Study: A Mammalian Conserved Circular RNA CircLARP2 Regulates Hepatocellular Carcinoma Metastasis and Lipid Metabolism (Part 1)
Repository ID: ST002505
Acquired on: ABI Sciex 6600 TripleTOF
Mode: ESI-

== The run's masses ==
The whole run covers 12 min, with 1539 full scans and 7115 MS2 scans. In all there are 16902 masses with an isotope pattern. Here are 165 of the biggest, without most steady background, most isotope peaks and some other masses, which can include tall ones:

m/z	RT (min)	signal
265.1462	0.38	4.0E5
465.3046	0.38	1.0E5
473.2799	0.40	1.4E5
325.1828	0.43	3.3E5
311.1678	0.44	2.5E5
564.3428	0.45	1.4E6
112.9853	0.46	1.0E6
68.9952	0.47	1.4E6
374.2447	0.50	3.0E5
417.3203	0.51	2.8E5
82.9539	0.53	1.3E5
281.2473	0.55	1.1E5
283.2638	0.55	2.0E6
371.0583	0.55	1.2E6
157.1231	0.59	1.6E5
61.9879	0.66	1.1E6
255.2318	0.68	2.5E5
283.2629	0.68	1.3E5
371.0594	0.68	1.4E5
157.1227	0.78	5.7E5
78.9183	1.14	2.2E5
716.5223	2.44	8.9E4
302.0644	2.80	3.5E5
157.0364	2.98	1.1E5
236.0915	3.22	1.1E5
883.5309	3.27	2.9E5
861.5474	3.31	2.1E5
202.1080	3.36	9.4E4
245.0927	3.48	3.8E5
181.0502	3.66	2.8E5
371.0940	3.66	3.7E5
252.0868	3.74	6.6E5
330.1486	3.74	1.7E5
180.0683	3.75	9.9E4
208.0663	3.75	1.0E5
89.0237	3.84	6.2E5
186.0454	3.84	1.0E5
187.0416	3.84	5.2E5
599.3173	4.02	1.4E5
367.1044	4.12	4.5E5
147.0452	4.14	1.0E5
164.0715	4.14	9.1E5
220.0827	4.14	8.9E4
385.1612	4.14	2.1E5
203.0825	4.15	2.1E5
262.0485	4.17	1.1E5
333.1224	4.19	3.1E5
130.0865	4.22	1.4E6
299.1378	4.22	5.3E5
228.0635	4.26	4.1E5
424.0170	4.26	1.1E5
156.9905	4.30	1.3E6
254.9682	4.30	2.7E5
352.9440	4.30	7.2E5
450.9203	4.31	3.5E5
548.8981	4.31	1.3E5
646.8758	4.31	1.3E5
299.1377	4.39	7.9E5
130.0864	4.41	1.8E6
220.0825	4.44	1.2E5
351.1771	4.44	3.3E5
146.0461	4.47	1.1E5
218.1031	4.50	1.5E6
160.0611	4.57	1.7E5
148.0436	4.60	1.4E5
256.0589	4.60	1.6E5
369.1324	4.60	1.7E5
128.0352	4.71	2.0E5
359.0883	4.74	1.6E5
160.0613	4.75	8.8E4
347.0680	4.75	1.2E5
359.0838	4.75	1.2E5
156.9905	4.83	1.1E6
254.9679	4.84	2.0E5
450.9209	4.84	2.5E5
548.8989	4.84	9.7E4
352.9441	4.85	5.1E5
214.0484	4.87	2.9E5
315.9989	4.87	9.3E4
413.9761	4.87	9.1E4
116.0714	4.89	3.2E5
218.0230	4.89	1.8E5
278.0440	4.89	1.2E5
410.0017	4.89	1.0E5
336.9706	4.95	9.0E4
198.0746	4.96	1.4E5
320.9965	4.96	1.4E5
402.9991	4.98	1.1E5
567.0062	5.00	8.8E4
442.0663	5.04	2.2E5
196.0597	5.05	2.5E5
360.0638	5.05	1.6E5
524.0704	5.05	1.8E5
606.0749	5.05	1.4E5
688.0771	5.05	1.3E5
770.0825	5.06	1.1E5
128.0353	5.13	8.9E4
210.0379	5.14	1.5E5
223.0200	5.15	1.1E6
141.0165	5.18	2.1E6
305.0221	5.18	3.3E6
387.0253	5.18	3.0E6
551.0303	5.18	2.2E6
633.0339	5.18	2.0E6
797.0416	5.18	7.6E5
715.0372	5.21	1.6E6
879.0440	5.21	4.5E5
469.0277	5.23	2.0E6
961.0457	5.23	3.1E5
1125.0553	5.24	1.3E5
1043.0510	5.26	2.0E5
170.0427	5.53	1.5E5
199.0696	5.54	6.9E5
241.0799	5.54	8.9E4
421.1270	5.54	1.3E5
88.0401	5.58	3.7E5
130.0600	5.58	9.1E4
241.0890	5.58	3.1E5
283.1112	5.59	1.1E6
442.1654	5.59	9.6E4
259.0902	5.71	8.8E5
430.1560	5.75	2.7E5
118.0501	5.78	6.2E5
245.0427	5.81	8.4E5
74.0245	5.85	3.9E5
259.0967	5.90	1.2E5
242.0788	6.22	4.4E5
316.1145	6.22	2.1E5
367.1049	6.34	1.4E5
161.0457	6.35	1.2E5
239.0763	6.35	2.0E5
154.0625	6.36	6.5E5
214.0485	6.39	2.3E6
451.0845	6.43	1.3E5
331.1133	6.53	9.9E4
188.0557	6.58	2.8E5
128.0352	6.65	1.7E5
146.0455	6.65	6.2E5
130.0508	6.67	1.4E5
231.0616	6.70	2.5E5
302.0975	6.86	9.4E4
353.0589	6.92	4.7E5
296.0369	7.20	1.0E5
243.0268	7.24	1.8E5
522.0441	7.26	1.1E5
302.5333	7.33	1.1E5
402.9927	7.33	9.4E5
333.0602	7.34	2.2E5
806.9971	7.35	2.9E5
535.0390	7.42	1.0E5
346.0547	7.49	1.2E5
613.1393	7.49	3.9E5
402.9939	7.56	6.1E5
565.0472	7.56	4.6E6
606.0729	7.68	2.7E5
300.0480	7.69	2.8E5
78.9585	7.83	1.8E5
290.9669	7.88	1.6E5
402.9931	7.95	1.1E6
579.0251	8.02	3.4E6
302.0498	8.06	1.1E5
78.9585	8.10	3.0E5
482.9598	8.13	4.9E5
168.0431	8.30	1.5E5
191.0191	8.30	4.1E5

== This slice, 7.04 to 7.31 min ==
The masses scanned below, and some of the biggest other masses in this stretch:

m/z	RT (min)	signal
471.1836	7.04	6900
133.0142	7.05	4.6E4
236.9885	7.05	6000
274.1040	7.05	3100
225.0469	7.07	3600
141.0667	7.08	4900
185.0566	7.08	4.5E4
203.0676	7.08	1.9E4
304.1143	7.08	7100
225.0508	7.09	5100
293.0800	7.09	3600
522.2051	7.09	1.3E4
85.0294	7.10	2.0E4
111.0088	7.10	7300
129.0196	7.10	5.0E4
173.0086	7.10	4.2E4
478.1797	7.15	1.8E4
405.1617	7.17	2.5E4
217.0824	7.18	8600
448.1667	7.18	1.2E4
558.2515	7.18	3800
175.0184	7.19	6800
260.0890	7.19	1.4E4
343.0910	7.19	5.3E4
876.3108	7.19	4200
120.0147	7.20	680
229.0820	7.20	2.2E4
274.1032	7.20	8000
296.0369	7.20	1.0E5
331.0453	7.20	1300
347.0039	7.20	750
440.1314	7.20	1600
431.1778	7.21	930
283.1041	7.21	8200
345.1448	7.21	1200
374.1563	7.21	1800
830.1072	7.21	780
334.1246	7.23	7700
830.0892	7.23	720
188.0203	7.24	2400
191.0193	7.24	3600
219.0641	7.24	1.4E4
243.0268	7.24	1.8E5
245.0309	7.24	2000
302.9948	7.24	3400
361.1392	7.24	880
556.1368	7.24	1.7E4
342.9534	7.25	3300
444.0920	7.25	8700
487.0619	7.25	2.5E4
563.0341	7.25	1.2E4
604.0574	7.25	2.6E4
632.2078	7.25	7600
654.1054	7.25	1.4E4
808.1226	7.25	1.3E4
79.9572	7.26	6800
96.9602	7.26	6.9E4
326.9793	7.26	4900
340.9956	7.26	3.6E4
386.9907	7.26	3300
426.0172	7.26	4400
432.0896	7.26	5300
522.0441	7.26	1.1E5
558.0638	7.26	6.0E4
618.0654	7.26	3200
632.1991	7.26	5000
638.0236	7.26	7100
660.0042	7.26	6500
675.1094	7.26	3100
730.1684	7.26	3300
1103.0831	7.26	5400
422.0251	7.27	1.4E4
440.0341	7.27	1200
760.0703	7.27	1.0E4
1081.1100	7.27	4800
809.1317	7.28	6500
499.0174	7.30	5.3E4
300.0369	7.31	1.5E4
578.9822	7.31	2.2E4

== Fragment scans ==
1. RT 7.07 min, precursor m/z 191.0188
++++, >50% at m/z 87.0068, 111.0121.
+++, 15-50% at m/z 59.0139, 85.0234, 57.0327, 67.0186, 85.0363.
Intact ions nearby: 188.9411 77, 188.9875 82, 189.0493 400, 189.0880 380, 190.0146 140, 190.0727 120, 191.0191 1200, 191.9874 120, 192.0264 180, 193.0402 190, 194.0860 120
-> Composition C6H7O7-; not identified further. This scan alone may not settle the call. Some main peaks are unassigned, so the spectrum may be mixed.

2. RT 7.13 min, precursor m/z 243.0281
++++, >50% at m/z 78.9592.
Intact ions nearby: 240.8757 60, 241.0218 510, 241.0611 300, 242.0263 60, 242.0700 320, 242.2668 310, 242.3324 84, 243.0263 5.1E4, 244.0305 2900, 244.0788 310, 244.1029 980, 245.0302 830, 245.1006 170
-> Likely formula C6H13O8P ([M-H]-, ion C6H12O8P-).
Peak formulas, by exact mass: 78.9592: O3P- (loss of C6H12O5)

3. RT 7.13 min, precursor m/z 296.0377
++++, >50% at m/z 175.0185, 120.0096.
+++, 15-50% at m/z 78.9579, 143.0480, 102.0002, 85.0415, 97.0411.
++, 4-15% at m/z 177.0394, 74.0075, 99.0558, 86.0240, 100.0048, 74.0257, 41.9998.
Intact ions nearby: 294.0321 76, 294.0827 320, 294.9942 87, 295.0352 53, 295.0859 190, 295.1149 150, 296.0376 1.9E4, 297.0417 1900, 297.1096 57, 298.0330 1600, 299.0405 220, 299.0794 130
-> Composition C8H14N3O5S2-; not identified further. Likely class: Carboxylic acids and derivatives.
Peak formulas, by exact mass: 41.9998: CNO- | 74.0075: C2H4NS- | 74.0257: C2H4NO2- | 85.0415: C3H5N2O- | 86.0240: C3H4NO2- | 97.0411: C4H5N2O- (loss of C4H9NO4S2) | 99.0558: C4H7N2O- (loss of C4H7NO4S2) | 100.0048: C3H2NO3- (loss of C5H12N2O2S2) | 175.0185: C5H7N2O3S- (loss of C3H7NO2S)

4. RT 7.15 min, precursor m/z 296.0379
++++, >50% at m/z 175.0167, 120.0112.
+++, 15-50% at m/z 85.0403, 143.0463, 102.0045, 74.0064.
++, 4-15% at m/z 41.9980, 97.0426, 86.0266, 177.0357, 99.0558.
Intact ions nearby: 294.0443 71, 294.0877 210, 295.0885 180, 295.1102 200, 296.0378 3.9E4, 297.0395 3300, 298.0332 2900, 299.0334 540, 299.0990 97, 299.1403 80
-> Composition C8H14N3O5S2-; not identified further. Likely class: Carboxylic acids and derivatives.
Peak formulas, by exact mass: 41.9980: CNO- | 74.0064: C2H4NS- | 85.0403: C3H5N2O- | 99.0558: C4H7N2O- (loss of C4H7NO4S2) | 120.0112: C3H6NO2S- (loss of C5H8N2O3S) | 143.0463: C5H7N2O3- (loss of C3H7NO2S2)

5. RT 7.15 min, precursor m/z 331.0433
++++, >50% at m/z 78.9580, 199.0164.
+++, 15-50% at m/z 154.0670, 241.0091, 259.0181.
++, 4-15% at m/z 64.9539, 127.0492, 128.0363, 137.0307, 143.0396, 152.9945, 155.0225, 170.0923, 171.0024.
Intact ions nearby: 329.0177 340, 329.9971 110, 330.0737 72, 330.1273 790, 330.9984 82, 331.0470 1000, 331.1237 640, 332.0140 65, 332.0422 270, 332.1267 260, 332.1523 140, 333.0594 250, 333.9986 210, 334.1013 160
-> Composition C9H16O11P-; not identified further. This scan alone may not settle the call. Some main peaks are unassigned, so the spectrum may be mixed.

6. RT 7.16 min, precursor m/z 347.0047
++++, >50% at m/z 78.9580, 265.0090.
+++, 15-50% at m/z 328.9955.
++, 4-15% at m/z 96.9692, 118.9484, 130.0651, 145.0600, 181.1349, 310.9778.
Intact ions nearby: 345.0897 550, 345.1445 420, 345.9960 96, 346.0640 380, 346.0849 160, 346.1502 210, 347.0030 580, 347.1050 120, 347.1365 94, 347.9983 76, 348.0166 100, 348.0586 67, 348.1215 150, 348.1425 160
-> Mass differences fit H2O to 328.9955. Formula candidates: C11H12ClN4O3S2-, score 0.22.

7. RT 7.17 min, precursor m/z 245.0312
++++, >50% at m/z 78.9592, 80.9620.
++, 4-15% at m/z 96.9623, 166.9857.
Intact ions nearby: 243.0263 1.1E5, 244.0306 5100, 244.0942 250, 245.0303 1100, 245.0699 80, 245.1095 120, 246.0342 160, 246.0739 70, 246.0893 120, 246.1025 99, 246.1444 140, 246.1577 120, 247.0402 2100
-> Likely inorganic or metal-containing ion.

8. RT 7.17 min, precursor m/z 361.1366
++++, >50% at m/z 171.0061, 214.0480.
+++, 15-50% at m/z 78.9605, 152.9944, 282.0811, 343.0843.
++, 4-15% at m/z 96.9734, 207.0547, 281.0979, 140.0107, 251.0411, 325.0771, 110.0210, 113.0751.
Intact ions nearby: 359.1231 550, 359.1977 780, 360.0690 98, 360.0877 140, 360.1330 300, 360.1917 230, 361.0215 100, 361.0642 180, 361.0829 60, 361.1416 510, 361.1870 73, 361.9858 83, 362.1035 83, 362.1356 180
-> Formula candidates: C13H21N4O8-, score 0.10.

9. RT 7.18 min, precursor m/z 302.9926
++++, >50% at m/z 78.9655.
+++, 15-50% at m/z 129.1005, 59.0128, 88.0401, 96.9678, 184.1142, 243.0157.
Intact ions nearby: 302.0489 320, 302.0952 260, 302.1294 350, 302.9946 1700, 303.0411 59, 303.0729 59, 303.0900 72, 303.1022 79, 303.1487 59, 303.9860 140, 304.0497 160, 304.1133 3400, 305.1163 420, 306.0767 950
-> Small ions: 88.0401 C3H6NO2-, 59.0128 C2H3O2-.

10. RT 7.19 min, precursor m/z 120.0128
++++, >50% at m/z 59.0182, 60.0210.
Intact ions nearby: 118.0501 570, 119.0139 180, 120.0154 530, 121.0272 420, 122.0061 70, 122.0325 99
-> Likely formula C3H7NO2S ([M-H]-, ion C3H6NO2S-). Some main peaks are unassigned, so the spectrum may be mixed.

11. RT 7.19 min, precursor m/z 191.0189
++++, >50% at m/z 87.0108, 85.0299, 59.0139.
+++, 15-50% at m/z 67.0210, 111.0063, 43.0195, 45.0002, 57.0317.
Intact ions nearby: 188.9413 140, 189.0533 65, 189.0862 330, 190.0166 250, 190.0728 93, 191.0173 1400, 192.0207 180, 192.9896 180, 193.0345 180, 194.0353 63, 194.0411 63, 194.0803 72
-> Composition C6H7O7-; not identified further. This scan alone may not settle the call. Some main peaks are unassigned, so the spectrum may be mixed.

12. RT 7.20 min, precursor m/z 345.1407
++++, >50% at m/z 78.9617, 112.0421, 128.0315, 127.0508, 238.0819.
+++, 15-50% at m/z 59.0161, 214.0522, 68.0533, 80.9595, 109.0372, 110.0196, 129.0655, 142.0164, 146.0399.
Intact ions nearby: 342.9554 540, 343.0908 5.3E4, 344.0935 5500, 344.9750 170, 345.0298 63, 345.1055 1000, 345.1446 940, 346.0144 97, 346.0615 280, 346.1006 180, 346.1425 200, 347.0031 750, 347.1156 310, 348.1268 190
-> Best ion formula, uncertain: C13H21N4O7-. This ion alone may not settle the call.

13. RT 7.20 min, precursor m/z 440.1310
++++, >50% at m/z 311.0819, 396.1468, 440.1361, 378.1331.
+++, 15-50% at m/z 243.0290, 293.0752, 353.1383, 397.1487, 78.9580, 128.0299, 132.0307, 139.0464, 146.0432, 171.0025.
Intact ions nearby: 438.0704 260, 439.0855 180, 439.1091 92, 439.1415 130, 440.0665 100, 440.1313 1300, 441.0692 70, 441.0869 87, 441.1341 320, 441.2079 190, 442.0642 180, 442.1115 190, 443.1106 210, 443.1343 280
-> Tentatively folic acid, Nc1nc(=O)c2nc(CNc3ccc(C(=O)NC(CCC(=O)O)C(=O)O)cc3)cnc2[nH]1 or a related isomer (C19H19N7O6, [M-H]-). Likely class: Carboxylic acids and derivatives.
Ranked candidates for C19H19N7O6 [M-H]-: folic acid, Nc1nc(=O)c2nc(CNc3ccc(C(=O)NC(CCC(=O)O)C(=O)O)cc3)cnc2[nH]1 0.39 | Nc1nc(N)c2nc(COc3ccc(C(=O)NC(CCC(=O)O)C(=O)O)cc3)cnc2n1 0.11 | Nc1nc2ncc(NCc3ccc(C(=O)NC(CCC(=O)O)C(=O)O)cc3)nc2c(=O)[nH]1 0.05 | not listed 0.45
Peak formulas, by exact mass: 353.1383: C17H17N6O3- (loss of C2HNO3) | 378.1331: C18H16N7O3- (loss of CH2O3) | 440.1361: precursor

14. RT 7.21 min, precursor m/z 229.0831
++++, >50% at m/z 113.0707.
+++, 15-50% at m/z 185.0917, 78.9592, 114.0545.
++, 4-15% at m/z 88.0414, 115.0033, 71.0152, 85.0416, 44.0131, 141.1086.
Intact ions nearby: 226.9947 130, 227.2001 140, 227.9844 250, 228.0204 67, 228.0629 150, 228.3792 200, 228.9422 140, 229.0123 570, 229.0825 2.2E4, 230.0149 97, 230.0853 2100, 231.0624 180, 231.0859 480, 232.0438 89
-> Composition C9H13N2O5-; not identified further. This scan alone may not settle the call.

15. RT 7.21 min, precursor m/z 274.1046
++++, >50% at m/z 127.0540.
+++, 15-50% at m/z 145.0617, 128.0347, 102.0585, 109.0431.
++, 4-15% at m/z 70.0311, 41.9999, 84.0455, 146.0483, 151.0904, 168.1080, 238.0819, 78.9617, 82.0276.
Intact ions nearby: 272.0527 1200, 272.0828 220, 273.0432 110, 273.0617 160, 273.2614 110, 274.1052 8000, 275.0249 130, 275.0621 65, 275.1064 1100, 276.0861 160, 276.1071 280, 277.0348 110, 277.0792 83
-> Composition C10H16N3O6-; not identified further.

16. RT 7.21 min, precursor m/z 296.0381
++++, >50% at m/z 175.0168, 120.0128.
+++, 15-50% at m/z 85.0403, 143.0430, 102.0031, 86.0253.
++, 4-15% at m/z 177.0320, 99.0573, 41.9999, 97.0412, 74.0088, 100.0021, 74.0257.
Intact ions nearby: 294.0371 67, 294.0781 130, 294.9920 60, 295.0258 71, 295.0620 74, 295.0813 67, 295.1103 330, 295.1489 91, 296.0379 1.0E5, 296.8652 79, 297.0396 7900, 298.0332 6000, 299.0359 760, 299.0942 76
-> Composition C8H14N3O5S2-; not identified further. Likely class: Carboxylic acids and derivatives.
Peak formulas, by exact mass: 41.9999: CNO- | 74.0257: C2H4NO2- | 85.0403: C3H5N2O- | 86.0253: C3H4NO2- | 97.0412: C4H5N2O- (loss of C4H9NO4S2) | 99.0573: C4H7N2O- (loss of C4H7NO4S2) | 102.0031: C3H4NOS- (loss of C5H10N2O4S) | 120.0128: C3H6NO2S- (loss of C5H8N2O3S) | 177.0320: C8H5N2O3-

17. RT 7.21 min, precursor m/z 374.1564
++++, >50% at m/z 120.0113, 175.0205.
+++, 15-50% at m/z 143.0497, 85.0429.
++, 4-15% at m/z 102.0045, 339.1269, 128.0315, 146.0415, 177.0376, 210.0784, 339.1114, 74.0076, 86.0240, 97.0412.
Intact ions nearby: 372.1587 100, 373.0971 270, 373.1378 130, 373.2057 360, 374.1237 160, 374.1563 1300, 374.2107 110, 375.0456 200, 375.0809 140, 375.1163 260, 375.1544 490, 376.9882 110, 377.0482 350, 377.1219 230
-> Best ion formula, uncertain: C15H24N3O8-. This spectrum alone may not be enough to confirm it. Some main peaks are unassigned, so the spectrum may be mixed.

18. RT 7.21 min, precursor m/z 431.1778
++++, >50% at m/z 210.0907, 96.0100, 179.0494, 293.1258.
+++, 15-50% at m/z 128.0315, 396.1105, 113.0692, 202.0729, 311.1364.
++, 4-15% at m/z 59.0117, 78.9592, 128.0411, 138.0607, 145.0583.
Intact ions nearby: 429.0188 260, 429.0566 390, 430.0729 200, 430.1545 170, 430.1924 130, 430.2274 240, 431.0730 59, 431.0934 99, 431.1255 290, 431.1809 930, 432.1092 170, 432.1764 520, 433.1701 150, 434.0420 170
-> Small ions: 96.0100 C4H2NO2-.

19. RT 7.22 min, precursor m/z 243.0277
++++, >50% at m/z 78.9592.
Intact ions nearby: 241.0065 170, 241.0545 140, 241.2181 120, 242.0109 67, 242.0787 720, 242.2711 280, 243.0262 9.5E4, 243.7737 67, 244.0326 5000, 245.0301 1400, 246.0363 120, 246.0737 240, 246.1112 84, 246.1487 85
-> Likely formula C6H13O8P ([M-H]-, ion C6H12O8P-).
Peak formulas, by exact mass: 78.9592: O3P- (loss of C6H12O5)

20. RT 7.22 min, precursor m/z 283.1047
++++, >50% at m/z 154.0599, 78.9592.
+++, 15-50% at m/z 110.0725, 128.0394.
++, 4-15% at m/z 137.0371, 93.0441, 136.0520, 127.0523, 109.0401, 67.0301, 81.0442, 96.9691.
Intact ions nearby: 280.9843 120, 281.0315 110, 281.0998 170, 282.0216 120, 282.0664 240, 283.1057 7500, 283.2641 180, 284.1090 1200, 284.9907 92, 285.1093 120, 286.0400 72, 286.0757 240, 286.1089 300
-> Likely formula C11H16N4O5 ([M-H]-, ion C11H15N4O5-). Likely class: Carboxylic acids and derivatives.
Ranked candidates for C11H16N4O5 [M-H]-: gamma-Glu-His, NC(CCC(=O)NC(Cc1cnc[nH]1)C(=O)O)C(=O)O 0.50 | not listed 0.50
Peak formulas, by exact mass: 67.0301: C3H3N2- | 109.0401: C5H5N2O- (loss of C6H10N2O4) | 110.0725: C5H8N3- (loss of C6H7NO5) | 127.0523: C5H7N2O2- (loss of C6H8N2O3) | 136.0520: C6H6N3O- (loss of C5H9NO4)

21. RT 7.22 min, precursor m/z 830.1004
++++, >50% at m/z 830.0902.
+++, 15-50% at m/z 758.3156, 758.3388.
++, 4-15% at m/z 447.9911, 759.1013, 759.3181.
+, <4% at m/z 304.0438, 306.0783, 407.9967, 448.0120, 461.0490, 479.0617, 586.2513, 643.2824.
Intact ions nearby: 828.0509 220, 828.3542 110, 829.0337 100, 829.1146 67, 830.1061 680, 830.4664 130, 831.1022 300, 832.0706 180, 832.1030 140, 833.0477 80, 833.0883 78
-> Best ion formula, uncertain: C23H36N7NaO17P3S-. This ion alone may not settle the call.

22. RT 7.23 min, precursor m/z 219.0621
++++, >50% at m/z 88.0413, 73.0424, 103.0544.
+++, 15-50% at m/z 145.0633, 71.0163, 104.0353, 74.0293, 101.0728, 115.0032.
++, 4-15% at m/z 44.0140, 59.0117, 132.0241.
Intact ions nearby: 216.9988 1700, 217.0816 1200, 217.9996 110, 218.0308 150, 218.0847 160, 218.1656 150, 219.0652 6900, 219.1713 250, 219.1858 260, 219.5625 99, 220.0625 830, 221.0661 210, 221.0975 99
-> Small ions: 115.0032 C4H3O4-, 104.0353 C3H6NO3-, 101.0728 C4H9N2O-, 88.0413 C3H6NO2-.

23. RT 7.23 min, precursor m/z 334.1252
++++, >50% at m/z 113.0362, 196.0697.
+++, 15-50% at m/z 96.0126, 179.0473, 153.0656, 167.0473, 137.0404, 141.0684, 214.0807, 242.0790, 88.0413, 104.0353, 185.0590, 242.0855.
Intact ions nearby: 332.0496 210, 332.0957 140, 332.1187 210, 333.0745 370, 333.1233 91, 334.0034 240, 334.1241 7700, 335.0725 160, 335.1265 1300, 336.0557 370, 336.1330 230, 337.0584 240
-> Small ions: 104.0353 C3H6NO3-, 88.0413 C3H6NO2-.

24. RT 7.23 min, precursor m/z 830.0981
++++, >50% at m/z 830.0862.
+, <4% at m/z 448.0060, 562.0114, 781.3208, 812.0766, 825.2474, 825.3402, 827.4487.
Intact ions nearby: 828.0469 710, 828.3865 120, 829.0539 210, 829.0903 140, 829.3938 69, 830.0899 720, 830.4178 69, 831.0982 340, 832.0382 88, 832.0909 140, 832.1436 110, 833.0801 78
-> Best ion formula, uncertain: C23H36N7NaO17P3S-. This ion alone may not settle the call.

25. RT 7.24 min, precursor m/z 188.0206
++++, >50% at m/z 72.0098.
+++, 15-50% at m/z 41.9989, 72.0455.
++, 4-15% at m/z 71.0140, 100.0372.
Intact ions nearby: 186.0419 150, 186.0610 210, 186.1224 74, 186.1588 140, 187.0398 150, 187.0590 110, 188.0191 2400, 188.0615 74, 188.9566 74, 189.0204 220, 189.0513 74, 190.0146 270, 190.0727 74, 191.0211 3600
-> Likely formula C6H7NO6 ([M-H]-, ion C6H6NO6-). Likely class: Carboxylic acids and derivatives.
Ranked candidates for C6H7NO6 [M-H]-: O=CC(=O)NC(CC(=O)O)C(=O)O (in silico) 0.06 | 2-(carboxymethylimino)butanedioic acid, O=C(O)CN=C(CC(=O)O)C(=O)O 0.04 | azetidine-1,2,4-tricarboxylic acid, O=C(O)C1CC(C(=O)O)N1C(=O)O 0.04 | azetidine-2,3,4-tricarboxylic acid, O=C(O)C1NC(C(=O)O)C1C(=O)O 0.03 | not listed 0.83
Peak formulas, by exact mass: 41.9989: CNO- (loss of C5H6O5) | 71.0140: C3H3O2- (loss of C3H3NO4) | 72.0098: C2H2NO2- (loss of C4H4O4) | 72.0455: C3H6NO- (loss of C3O5)

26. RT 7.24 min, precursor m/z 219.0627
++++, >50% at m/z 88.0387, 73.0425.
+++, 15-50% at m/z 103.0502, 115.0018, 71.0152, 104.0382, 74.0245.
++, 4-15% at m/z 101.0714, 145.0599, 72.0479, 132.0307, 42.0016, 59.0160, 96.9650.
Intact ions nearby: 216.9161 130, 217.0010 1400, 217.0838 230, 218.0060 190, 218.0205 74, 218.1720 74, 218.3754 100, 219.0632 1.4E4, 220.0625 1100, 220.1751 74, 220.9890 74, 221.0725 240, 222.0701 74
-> Small ions: 103.0502 C3H7N2O2-, 101.0714 C4H9N2O-, 74.0245 C2H4NO2-, 71.0152 C3H3O2-. Commonly read as 74.0245 (glycinate), though other structures fit.

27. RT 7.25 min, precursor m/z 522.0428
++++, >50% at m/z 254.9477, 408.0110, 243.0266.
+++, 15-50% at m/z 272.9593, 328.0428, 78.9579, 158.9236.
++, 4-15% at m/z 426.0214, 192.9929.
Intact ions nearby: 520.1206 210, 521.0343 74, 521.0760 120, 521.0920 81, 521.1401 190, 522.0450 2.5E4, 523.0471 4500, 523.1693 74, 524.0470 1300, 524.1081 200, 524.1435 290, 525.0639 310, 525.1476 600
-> Likely formula C15H19N5O12P2 ([M-H]-, ion C15H18N5O12P2-). Likely class: Purine nucleotides.
Ranked candidates for C15H19N5O12P2 [M-H]-: Nc1ncnc2c1ncn2C1OC(COP(=O)(O)OP(=O)(O)OCC2C=CC(=O)O2)C(O)C1O (in silico) 0.16 | not listed 0.84
Peak formulas, by exact mass: 78.9579: O3P- | 426.0214: C10H14N5O10P2- (loss of C5H4O2)

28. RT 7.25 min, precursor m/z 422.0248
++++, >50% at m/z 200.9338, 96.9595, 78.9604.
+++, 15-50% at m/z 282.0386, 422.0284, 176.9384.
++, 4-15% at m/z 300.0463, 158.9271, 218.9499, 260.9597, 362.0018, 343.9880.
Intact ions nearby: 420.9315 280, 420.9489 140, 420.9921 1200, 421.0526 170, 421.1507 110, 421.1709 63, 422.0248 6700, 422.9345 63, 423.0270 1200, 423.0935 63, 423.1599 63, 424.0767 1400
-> Likely inorganic or metal-containing ion. This scan alone may not settle the call.

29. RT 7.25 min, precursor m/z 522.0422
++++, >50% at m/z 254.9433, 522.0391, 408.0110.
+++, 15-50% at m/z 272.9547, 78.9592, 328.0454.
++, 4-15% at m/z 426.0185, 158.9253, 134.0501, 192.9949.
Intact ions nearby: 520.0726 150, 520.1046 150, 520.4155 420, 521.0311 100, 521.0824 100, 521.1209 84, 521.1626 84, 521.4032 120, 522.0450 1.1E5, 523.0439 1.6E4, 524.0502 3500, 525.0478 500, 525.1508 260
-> Likely formula C15H19N5O12P2 ([M-H]-, ion C15H18N5O12P2-). Likely class: Purine nucleotides.
Ranked candidates for C15H19N5O12P2 [M-H]-: Nc1ncnc2c1ncn2C1OC(COP(=O)(O)OP(=O)(O)OCC2C=CC(=O)O2)C(O)C1O (in silico) 0.16 | not listed 0.84
Peak formulas, by exact mass: 78.9592: O3P- | 522.0391: precursor

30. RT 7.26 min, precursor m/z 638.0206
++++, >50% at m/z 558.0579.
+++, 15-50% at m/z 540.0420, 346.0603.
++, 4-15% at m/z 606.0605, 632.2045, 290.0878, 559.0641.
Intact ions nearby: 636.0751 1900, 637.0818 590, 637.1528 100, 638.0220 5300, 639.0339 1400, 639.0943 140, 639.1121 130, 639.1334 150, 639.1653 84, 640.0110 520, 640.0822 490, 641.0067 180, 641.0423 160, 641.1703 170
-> Likely formula C15H23N5O17P2S ([M-H]-, ion C15H22N5O17P2S-). Likely class: Purine nucleotides.
Peak formulas, by exact mass: 540.0420: C15H19N5O13PS- (loss of H3PO4) | 558.0579: C15H21N5O14PS- (loss of HPO3)

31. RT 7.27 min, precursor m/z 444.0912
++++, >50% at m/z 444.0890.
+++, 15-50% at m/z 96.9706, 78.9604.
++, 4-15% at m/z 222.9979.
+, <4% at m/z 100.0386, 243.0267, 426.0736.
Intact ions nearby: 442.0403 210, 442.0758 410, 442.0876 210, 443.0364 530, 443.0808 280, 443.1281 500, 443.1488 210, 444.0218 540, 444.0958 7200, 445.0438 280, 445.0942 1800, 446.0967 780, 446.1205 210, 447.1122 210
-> Likely inorganic or metal-containing ion.

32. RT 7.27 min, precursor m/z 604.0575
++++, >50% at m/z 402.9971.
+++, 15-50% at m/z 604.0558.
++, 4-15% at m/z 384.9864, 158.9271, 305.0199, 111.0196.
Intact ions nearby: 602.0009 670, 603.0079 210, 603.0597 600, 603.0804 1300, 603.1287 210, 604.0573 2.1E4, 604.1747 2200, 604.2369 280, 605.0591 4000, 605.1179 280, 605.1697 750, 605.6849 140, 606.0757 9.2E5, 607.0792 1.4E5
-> Likely CC(=O)NC1C(=O)C(O)C(CO)OC1OP(=O)(O)OP(=O)(O)OCC1OC(n2ccc(=O)[nH]c2=O)C(O)C1O (C17H25N3O17P2, [M-H]-). Likely class: Pyrimidine nucleotides.
Ranked candidates for C17H25N3O17P2 [M-H]-: CC(=O)NC1C(=O)C(O)C(CO)OC1OP(=O)(O)OP(=O)(O)OCC1OC(n2ccc(=O)[nH]c2=O)C(O)C1O 0.75 | not listed 0.25
Peak formulas, by exact mass: 111.0196: C4H3N2O2- from *n1ccc(=O)[nH]c1=O | 604.0558: precursor

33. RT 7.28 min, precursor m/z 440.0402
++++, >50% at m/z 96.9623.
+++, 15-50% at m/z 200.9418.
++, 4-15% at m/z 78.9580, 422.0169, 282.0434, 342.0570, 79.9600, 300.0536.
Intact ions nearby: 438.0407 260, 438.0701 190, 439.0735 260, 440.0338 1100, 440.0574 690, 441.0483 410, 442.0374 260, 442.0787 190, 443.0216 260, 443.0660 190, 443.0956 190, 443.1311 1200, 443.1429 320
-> Best ion formula, uncertain: C10H20NO14P2-. This ion alone may not settle the call.
Peak formulas, by exact mass: 78.9580: O3P-

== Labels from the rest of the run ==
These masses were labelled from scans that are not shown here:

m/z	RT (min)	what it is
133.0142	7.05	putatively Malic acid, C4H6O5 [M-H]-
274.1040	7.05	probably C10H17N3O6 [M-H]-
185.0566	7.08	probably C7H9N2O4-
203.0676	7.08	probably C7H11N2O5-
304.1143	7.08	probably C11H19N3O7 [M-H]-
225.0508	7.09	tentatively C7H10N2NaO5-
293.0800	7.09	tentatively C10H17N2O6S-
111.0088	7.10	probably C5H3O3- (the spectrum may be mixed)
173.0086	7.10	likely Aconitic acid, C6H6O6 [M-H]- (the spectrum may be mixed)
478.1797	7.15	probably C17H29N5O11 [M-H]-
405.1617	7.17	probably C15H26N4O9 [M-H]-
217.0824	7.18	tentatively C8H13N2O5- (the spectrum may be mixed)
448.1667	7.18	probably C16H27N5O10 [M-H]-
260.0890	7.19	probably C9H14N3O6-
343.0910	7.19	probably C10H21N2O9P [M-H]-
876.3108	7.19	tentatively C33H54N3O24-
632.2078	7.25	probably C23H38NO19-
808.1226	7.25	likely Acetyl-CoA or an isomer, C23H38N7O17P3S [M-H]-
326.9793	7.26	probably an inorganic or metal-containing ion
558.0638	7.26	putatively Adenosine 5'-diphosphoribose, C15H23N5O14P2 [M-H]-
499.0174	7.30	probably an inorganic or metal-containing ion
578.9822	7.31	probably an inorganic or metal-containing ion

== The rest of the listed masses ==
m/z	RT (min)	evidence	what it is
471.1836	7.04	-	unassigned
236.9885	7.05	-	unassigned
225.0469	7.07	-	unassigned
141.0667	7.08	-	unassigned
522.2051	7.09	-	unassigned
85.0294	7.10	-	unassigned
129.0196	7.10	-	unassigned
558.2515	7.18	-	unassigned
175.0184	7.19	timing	probably an in-source fragment of the molecule that gives 296.0369 (C8H14N3O5S2-)
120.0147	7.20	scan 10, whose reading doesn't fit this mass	unassigned
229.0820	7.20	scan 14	probably C9H13N2O5-
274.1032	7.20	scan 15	probably C10H16N3O6-
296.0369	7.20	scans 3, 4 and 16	C8H14N3O5S2-
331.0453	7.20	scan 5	probably C9H16O11P- (the spectrum may be mixed)
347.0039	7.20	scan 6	unassigned
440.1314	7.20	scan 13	tentatively folic acid or an isomer, C19H19N7O6 [M-H]-
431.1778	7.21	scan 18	unassigned
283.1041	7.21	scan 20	probably C11H16N4O5 [M-H]-
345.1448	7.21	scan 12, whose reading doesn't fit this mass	unassigned
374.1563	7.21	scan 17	tentatively C15H24N3O8- (the spectrum may be mixed)
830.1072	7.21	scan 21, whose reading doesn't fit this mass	unassigned
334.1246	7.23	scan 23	unassigned
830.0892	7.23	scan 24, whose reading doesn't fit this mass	unassigned
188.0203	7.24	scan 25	probably C6H7NO6 [M-H]-
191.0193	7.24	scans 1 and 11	probably C6H7O7- (the spectrum may be mixed)
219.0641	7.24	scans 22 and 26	unassigned
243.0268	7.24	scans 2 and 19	probably C6H13O8P [M-H]-
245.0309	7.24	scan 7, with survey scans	probably an isotope peak of 243.0268
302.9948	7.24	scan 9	unassigned
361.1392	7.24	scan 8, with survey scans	probably an isotope peak of 360.1417
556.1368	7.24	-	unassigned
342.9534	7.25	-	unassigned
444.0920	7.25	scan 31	probably an inorganic or metal-containing ion
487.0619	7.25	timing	probably [2M-H]- of the molecule that gives 243.0268 (C6H13O8P)
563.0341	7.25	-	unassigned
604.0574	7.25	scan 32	likely CC(=O)NC1C(=O)C(O)C(CO)OC1OP(=O)(O)OP(=O)(O)OCC1OC(n2ccc(=O)[nH]c2=O)C(O)C1O, C17H25N3O17P2 [M-H]-
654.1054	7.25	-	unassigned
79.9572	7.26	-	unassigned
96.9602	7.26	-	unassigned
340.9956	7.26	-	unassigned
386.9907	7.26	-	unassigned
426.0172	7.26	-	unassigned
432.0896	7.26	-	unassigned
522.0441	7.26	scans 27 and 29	probably C15H19N5O12P2 [M-H]-
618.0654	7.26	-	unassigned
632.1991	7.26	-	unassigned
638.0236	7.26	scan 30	probably C15H23N5O17P2S [M-H]-
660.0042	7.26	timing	probably [M+Na-2H]- of the molecule that gives 638.0236 (C15H23N5O17P2S)
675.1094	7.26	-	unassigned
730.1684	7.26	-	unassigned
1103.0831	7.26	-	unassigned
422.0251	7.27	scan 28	probably an inorganic or metal-containing ion
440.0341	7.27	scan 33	tentatively C10H20NO14P2-
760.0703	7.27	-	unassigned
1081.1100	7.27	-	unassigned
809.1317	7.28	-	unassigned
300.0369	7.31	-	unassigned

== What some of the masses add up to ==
- At 7.24 min, 2 masses probably come from one molecule, C6H13O8P: 243.0268 [M-H]- and 487.0619 [2M-H]-.
- At 7.26 min, 2 masses probably come from one molecule, C15H23N5O17P2S: 638.0236 [M-H]- and 660.0042 [M+Na-2H]-.